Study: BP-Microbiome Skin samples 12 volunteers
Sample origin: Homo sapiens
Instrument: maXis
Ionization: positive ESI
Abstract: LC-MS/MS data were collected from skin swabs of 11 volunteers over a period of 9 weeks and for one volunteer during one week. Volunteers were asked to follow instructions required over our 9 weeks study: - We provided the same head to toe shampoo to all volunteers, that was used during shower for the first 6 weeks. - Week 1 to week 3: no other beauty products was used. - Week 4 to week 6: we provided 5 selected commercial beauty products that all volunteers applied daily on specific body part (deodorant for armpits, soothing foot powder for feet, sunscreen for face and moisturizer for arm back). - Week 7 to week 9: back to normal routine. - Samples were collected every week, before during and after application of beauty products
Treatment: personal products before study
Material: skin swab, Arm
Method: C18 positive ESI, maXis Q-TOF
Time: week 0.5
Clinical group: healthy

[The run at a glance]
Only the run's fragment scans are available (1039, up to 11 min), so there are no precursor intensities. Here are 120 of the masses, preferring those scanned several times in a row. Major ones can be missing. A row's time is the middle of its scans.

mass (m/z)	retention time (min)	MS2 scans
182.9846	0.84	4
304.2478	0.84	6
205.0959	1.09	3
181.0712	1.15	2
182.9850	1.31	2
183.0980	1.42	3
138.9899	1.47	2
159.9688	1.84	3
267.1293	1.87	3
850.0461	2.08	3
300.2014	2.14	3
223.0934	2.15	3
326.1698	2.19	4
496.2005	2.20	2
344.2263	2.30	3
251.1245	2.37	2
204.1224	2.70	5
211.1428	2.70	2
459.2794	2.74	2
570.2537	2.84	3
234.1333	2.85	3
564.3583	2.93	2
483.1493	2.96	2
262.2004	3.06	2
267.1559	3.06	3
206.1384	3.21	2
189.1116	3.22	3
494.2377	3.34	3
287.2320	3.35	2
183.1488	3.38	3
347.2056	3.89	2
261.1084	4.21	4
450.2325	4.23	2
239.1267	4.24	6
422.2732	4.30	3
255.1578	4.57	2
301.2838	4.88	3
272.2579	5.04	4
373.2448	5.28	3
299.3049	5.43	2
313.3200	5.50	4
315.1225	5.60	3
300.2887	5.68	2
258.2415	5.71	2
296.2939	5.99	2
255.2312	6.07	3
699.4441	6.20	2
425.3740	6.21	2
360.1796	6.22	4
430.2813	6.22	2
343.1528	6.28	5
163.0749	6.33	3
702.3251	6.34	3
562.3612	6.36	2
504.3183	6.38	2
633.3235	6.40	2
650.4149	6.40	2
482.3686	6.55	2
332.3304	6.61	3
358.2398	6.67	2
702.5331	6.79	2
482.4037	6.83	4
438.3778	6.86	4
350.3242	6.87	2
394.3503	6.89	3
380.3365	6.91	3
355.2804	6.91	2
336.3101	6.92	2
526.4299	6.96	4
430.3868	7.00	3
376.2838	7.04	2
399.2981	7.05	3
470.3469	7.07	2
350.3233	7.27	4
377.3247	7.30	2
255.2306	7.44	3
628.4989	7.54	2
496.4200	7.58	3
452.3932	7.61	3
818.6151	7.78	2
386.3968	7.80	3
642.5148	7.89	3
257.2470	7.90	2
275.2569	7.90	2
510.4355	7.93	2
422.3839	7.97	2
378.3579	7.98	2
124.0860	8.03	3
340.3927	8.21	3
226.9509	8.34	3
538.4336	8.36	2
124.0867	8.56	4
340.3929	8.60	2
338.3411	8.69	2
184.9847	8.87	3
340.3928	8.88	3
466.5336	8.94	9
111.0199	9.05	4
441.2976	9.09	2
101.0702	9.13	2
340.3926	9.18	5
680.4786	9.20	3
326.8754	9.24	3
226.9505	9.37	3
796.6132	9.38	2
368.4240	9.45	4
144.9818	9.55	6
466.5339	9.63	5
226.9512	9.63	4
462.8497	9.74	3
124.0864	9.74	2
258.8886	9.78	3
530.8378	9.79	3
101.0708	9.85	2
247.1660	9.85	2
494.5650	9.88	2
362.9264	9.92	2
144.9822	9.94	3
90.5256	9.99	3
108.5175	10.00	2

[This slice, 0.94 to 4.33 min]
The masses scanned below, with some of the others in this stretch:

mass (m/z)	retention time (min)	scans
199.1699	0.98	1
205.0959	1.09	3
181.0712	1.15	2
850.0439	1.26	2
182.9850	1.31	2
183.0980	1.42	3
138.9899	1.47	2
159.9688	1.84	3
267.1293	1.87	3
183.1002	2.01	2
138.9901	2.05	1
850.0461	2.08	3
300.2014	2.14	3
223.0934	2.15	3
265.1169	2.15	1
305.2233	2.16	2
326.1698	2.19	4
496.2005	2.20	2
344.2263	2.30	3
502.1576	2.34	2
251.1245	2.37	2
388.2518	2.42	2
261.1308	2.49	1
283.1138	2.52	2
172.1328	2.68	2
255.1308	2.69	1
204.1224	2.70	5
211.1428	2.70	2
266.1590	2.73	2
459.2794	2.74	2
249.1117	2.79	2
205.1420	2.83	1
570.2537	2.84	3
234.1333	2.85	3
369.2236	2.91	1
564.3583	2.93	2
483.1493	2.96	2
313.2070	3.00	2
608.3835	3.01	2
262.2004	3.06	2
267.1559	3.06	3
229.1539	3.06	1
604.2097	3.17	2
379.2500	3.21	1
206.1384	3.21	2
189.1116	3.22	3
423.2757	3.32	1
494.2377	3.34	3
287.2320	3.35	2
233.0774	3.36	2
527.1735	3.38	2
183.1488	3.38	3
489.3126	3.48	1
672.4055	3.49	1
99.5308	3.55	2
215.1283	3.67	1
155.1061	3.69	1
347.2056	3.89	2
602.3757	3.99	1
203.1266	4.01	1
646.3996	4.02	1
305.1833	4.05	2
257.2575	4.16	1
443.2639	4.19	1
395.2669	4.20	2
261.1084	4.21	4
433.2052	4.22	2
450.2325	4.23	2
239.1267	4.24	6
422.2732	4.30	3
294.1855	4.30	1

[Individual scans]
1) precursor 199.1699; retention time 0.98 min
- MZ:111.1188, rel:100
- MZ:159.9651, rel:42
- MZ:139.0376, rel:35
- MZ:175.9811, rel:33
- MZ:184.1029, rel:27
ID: Ion formula probably C12H23O2+. This scan alone may not settle the call. Some main peaks are unassigned, so the spectrum may be mixed.

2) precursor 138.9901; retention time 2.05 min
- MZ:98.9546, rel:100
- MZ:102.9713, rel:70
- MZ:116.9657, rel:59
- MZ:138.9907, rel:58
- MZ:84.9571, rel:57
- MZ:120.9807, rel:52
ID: Reads as inorganic or metal-containing ion.

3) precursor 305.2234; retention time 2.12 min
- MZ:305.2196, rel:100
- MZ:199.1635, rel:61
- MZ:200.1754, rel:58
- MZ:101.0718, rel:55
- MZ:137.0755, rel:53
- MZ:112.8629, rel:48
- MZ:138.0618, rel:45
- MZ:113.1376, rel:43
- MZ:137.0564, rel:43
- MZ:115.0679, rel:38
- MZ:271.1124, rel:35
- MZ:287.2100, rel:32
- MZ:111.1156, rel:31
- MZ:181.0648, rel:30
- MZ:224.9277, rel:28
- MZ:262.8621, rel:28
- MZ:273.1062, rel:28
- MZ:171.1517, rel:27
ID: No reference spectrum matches. No confident formula. Low-mass fragments fit 111.1156 C8H15+, 101.0718 C4H9N2O+.

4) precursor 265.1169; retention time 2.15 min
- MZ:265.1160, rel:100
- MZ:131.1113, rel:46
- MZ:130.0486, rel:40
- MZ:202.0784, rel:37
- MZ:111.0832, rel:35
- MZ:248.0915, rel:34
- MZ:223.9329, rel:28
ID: The ion is C13H17N2O4+. This scan alone may not settle the call.

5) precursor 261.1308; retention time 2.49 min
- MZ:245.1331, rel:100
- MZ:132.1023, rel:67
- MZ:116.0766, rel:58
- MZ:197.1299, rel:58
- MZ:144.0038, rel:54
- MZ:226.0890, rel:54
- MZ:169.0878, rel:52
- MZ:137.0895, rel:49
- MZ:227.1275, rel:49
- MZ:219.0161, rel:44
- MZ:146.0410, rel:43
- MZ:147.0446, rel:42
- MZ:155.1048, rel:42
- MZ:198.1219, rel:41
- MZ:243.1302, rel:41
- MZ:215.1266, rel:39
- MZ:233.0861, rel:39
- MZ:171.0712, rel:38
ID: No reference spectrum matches. No confident formula. Precursor loses CH2O2 to 215.1266.

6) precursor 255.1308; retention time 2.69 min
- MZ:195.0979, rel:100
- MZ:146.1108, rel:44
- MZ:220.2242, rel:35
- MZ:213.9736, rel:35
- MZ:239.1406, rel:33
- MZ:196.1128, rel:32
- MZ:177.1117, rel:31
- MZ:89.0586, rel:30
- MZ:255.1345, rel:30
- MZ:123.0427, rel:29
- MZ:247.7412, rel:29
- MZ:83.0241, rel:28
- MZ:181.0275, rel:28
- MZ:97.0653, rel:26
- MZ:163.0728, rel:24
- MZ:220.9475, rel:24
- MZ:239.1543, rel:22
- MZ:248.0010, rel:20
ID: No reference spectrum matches. No confident formula. Low-mass fragments fit 89.0586 C4H9O2+. Often a marker: 89.0586 (polyethylene glycol unit); isomers are possible.

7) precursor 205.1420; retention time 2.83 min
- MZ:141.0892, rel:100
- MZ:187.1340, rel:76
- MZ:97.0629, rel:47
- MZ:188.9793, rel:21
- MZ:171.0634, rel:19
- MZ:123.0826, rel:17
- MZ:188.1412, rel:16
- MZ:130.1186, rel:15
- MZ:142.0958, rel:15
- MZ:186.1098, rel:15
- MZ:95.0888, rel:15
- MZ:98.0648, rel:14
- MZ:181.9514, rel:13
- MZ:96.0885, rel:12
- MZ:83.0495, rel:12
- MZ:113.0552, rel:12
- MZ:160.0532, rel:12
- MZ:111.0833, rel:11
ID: The ion is C10H21O4+. This scan alone may not settle the call. Some main peaks are unassigned, so the spectrum may be mixed.

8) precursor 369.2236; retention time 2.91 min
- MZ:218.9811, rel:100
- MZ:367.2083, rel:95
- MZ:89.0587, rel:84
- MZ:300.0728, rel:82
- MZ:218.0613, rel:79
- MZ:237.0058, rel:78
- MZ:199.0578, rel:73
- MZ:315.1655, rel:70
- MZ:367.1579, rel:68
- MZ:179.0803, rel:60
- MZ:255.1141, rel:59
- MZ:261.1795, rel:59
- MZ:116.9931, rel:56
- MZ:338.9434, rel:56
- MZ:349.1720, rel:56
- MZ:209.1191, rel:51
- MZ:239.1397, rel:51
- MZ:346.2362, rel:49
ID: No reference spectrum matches. No confident formula. Low-mass fragments fit 89.0587 C4H9O2+. Often a marker: 89.0587 (polyethylene glycol unit); isomers are possible.

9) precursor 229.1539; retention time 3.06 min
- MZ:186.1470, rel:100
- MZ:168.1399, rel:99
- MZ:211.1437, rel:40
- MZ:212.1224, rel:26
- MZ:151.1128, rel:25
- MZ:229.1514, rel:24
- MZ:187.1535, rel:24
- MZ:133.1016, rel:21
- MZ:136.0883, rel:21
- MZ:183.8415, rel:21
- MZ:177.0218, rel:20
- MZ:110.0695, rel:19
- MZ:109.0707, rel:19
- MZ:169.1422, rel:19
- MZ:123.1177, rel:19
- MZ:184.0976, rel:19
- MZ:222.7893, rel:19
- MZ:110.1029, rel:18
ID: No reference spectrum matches. No confident formula. Precursor loses H2O to 211.1437, HNCO to 186.1470. Low-mass fragments fit 151.1128 C10H15O+, 123.1177 C9H15+.

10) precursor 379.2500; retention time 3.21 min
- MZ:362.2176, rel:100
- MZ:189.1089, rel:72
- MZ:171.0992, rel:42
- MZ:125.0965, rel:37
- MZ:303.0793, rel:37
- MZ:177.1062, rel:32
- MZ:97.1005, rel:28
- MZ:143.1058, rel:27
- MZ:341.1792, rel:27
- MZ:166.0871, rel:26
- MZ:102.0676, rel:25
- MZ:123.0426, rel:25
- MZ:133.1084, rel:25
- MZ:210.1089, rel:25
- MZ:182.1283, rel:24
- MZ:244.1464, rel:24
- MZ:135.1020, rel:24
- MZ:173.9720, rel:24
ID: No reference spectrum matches. No confident formula. Low-mass fragments fit 97.1005 C7H13+.

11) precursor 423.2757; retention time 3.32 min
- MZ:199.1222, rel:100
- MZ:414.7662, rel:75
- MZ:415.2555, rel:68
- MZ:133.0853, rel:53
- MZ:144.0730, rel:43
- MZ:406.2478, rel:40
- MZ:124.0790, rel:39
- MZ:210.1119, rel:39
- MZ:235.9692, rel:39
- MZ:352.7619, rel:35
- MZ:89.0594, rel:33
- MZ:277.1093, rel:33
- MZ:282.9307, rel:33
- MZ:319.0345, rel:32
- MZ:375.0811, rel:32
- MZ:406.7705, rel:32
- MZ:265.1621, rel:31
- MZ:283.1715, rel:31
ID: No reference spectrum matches. No confident formula. Precursor loses NH3 to 406.2478. Low-mass fragments fit 89.0594 C4H9O2+. Often a marker: 89.0594 (polyethylene glycol unit); isomers are possible.

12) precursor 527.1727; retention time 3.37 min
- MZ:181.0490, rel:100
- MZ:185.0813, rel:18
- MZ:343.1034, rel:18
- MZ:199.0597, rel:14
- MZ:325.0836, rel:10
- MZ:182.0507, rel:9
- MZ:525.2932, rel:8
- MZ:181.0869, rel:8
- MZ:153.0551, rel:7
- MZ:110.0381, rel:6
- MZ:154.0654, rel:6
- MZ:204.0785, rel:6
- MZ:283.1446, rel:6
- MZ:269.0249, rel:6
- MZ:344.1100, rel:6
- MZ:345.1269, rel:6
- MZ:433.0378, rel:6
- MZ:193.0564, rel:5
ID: Ion C24H31O13+, likely [M+H]+ of C24H30O13; structure open. This scan alone may not settle the call.
Structure candidates for C24H30O13 [M+H]+, most likely first: COc1cc(C(=O)OCC2OC(Oc3cc(OC)c(OC)c(OC)c3)C(O)C(O)C2O)cc(OC)c1O, p=24%; something else, p=76%
Peak formulas, by exact mass: 153.0551 = C8H9O3+; 181.0490 = C9H9O4+; 181.0869 = C10H13O3+; 185.0813 = C9H13O4+; 199.0597 = C9H11O5+; 343.1034 = C15H19O9+ loss of C9H12O4

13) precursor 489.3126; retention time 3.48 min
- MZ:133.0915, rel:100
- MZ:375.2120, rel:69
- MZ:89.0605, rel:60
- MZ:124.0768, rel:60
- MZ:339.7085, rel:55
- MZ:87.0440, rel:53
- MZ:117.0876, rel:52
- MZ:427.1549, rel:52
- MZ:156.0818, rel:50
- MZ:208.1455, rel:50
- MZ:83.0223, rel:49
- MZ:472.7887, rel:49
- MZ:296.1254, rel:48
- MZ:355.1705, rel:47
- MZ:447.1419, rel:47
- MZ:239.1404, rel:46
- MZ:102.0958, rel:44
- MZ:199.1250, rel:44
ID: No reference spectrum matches. No confident formula. Low-mass fragments fit 124.0768 C7H10NO+, 89.0605 C4H9O2+, 87.0440 C4H7O2+. Often a marker: 89.0605 (polyethylene glycol unit); isomers are possible.

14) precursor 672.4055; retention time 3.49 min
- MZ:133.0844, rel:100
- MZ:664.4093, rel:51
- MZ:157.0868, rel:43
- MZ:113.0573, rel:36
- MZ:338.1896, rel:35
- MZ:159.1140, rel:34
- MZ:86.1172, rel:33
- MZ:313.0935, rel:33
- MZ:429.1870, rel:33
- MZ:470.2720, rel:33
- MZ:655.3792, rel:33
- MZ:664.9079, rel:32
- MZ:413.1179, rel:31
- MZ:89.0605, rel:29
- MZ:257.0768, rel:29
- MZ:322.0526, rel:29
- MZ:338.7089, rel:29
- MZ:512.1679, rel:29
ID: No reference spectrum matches. No confident formula. Precursor loses NH3 to 655.3792. Low-mass fragments fit 89.0605 C4H9O2+. Often a marker: 89.0605 (polyethylene glycol unit); isomers are possible.

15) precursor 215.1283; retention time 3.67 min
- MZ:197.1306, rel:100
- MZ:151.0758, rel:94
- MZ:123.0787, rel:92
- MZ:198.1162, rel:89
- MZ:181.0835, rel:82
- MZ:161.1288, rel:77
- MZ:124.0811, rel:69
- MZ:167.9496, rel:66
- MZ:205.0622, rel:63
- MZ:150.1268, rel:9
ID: Ion formula probably C11H19O4+. Another ion of the same compound would help confirm this. Some main peaks are unassigned, so the spectrum may be mixed.

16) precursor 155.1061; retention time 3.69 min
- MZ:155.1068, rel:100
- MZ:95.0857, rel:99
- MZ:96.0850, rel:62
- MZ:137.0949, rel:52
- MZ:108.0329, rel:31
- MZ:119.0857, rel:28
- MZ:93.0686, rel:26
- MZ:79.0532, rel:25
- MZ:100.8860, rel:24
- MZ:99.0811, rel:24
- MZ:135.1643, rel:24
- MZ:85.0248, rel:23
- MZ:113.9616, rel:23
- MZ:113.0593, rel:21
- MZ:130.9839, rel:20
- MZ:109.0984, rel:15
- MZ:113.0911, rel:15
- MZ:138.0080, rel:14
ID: Ion C9H15O2+, likely [M+H]+ of C9H14O2; structure open.
Structure candidates for C9H14O2 [M+H]+, most likely first: Octahydrocoumarin, trans-(-)-, O=C1CCC2CCCCC2O1, p=17%; 5-(1-methylcyclobutyl)oxolan-2-one, CC1(C2CCC(=O)O2)CCC1, p=4%; Godecke, O=C1CC2(CCCCC2)CO1, p=4%; something else, p=75%
Peak formulas, by exact mass: 79.0532 = C6H7+ loss of C3H8O2; 93.0686 = C7H9+ loss of C2H6O2; 95.0857 = C7H11+ loss of C2H4O2; 99.0811 = C6H11O+ loss of C3H4O; 113.0593 = C6H9O2+ loss of C3H6; 119.0857 = C9H11+ loss of 2 H2O; 137.0949 = C9H13O+ loss of H2O; 155.1068 = precursor

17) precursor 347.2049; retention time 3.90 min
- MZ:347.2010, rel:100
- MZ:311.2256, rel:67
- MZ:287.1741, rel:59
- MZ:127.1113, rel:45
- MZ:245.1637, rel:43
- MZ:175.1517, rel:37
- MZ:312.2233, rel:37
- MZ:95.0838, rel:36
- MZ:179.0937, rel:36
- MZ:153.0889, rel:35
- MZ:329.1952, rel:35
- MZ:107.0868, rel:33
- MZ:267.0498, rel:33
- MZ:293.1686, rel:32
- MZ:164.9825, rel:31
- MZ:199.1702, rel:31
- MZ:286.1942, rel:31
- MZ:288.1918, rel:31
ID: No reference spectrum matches. No confident formula. Precursor loses H2O to 329.1952, HCl to 311.2256. Low-mass fragments fit 107.0868 C8H11+.

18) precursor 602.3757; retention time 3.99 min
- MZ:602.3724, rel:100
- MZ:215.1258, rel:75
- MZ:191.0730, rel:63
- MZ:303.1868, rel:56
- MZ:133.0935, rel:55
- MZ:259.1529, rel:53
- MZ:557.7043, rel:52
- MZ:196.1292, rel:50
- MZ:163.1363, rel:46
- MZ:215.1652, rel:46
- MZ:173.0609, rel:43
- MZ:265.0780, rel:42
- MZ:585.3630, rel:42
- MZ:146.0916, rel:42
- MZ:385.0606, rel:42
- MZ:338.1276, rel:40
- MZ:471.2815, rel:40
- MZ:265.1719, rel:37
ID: The ion is C27H56NO13+. This scan alone may not settle the call.

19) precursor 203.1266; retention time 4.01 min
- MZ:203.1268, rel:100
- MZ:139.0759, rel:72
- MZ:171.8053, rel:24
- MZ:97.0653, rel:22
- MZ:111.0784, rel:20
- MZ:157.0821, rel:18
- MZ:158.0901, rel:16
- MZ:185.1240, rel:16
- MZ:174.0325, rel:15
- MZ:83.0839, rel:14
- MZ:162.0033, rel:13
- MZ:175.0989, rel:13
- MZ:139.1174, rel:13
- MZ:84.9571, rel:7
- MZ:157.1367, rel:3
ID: The ion is C10H19O4+. This scan alone may not settle the call.

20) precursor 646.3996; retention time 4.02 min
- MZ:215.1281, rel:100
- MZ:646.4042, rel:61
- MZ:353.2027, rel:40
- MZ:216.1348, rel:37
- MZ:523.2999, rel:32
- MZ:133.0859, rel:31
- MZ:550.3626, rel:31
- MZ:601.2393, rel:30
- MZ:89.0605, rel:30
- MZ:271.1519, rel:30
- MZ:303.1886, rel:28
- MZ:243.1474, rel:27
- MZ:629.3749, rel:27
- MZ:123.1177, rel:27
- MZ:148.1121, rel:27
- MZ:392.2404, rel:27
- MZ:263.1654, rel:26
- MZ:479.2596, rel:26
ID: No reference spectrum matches. No confident formula. Precursor loses NH3 to 629.3749. Low-mass fragments fit 148.1121 C10H14N+, 123.1177 C9H15+, 89.0605 C4H9O2+. Often a marker: 89.0605 (polyethylene glycol unit); isomers are possible.

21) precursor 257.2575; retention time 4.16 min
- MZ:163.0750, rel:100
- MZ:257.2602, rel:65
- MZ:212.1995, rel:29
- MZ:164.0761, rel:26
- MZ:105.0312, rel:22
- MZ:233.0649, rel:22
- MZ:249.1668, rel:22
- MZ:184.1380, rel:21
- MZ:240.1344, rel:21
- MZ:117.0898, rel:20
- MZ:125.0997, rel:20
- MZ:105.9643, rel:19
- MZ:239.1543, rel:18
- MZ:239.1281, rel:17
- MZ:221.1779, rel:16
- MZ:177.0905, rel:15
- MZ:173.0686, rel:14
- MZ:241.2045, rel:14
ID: The ion is C15H33N2O+. This scan alone may not settle the call. Some main peaks are unassigned, so the spectrum may be mixed.

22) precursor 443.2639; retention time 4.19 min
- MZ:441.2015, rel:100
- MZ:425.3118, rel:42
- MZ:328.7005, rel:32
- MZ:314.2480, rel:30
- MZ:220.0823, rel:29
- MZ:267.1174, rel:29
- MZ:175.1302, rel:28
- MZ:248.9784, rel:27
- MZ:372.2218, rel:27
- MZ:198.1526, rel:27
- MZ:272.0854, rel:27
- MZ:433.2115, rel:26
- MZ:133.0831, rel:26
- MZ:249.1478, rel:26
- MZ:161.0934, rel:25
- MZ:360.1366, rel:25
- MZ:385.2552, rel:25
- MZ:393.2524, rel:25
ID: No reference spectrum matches. No confident formula.

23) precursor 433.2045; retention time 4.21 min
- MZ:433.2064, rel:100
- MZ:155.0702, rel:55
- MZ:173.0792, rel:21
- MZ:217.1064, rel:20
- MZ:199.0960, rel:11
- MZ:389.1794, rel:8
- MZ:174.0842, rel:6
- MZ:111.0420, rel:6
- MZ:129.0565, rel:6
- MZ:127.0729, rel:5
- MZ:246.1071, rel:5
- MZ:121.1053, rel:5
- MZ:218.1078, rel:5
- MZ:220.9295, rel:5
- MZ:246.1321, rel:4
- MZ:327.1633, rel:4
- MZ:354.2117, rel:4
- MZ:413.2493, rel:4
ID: [M+H]+ of C20H32O10; best candidate, uncertain: 1,4,7,14,17,20-hexaoxacyclohexacosane-8,13,21,26-tetrone, O=C1CCCCC(=O)OCCOCCOC(=O)CCCCC(=O)OCCOCCO1. This scan alone may not settle the call.
Structure candidates for C20H32O10 [M+H]+, most likely first: 1,4,7,14,17,20-hexaoxacyclohexacosane-8,13,21,26-tetrone, O=C1CCCCC(=O)OCCOCCOC(=O)CCCCC(=O)OCCOCCO1, p=61%; something else, p=39%
Peak formulas, by exact mass: 155.0702 = C8H11O3+; 173.0792 = C8H13O4+; 199.0960 = C10H15O4+; 217.1064 = C10H17O5+; 327.1633 = C13H27O9+ loss of C7H6O; 389.1794 = C18H29O9+ loss of C2H4O; 433.2064 = precursor

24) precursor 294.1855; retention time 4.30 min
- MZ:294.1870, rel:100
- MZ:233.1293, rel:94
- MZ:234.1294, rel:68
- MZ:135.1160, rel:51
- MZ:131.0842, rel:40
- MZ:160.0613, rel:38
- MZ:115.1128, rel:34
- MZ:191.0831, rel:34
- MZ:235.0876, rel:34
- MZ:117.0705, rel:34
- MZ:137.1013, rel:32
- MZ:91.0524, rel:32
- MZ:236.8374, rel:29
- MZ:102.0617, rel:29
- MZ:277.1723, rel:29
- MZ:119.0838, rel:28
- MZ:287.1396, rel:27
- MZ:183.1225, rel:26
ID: Ion formula probably C20H24NO+. Some main peaks are unassigned, so the spectrum may be mixed.

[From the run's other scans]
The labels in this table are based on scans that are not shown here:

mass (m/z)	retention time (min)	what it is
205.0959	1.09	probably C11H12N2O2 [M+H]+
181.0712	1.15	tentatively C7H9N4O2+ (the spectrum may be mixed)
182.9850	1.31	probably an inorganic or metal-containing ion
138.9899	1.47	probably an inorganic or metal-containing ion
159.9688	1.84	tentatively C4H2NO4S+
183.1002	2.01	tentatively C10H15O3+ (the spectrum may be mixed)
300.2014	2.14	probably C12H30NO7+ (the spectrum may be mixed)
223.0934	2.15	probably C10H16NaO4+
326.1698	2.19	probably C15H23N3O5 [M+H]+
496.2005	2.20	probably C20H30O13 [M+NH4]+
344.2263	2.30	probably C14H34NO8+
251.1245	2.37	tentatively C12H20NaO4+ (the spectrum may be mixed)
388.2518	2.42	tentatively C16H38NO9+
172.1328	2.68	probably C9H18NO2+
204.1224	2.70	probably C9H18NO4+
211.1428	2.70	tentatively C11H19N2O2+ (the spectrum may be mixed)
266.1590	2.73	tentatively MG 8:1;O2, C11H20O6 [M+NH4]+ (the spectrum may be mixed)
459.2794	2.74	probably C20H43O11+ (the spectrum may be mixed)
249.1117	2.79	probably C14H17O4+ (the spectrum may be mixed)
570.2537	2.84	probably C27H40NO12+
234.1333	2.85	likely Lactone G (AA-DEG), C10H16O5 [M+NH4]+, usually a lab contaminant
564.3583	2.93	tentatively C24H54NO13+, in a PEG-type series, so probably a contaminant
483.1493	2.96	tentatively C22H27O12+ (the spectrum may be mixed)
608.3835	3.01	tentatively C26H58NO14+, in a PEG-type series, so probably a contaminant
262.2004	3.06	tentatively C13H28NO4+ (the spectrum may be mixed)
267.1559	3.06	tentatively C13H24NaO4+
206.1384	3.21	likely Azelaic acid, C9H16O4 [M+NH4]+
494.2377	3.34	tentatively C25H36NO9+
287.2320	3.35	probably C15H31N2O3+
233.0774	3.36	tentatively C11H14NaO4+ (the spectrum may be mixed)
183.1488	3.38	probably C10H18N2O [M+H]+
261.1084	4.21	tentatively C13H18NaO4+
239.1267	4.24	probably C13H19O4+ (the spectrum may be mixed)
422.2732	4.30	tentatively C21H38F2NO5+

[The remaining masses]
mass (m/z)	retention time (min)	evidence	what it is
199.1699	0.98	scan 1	tentatively C12H23O2+ (the spectrum may be mixed)
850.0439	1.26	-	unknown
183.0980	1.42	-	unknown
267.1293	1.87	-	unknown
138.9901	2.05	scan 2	probably an inorganic or metal-containing ion
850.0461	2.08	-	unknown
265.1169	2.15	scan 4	probably C13H17N2O4+
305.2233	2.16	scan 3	unknown
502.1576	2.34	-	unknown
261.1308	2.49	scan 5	unknown
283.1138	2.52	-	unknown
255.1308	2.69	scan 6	unknown
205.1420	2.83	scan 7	probably C10H21O4+ (the spectrum may be mixed)
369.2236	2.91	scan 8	unknown
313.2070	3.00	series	probably an ethoxylated polymer, one of a series 44.026 Da apart in neutral mass
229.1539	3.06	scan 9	unknown
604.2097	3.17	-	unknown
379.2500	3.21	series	probably an ethoxylated polymer, one of a series 44.026 Da apart in neutral mass
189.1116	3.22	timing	probably [M+H]+ of the molecule that gives 206.1384 (likely Azelaic acid)
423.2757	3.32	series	probably an ethoxylated polymer, one of a series 44.026 Da apart in neutral mass
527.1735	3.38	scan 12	probably C24H30O13 [M+H]+
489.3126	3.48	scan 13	unknown
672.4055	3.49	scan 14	unknown
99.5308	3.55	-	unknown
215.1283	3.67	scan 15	tentatively C11H19O4+ (the spectrum may be mixed)
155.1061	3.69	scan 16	probably C9H14O2 [M+H]+
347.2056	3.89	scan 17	unknown
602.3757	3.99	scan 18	probably C27H56NO13+
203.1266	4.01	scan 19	probably C10H19O4+
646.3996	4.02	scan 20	unknown
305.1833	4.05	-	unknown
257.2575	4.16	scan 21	probably C15H33N2O+ (the spectrum may be mixed)
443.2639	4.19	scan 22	unknown
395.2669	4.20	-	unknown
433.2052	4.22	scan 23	tentatively 1,4,7,14,17,20-hexaoxacyclohexacosane-8,13,21,26-tetrone, C20H32O10 [M+H]+, usually a lab contaminant
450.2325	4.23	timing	probably [M+NH4]+ of the molecule that gives 433.2052 (C20H32O10), usually a lab contaminant
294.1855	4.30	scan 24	tentatively C20H24NO+ (the spectrum may be mixed)

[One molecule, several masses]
- At 3.21 min, 2 masses probably come from one molecule, likely Azelaic acid (C9H16O4): 206.1384 [M+NH4]+ and 189.1116 [M+H]+.
- At 4.22 min, 2 masses probably come from one molecule, tentatively 1,4,7,14,17,20-hexaoxacyclohexacosane-8,13,21,26-tetrone (C20H32O10), usually a lab contaminant: 433.2052 [M+H]+ and 450.2325 [M+NH4]+.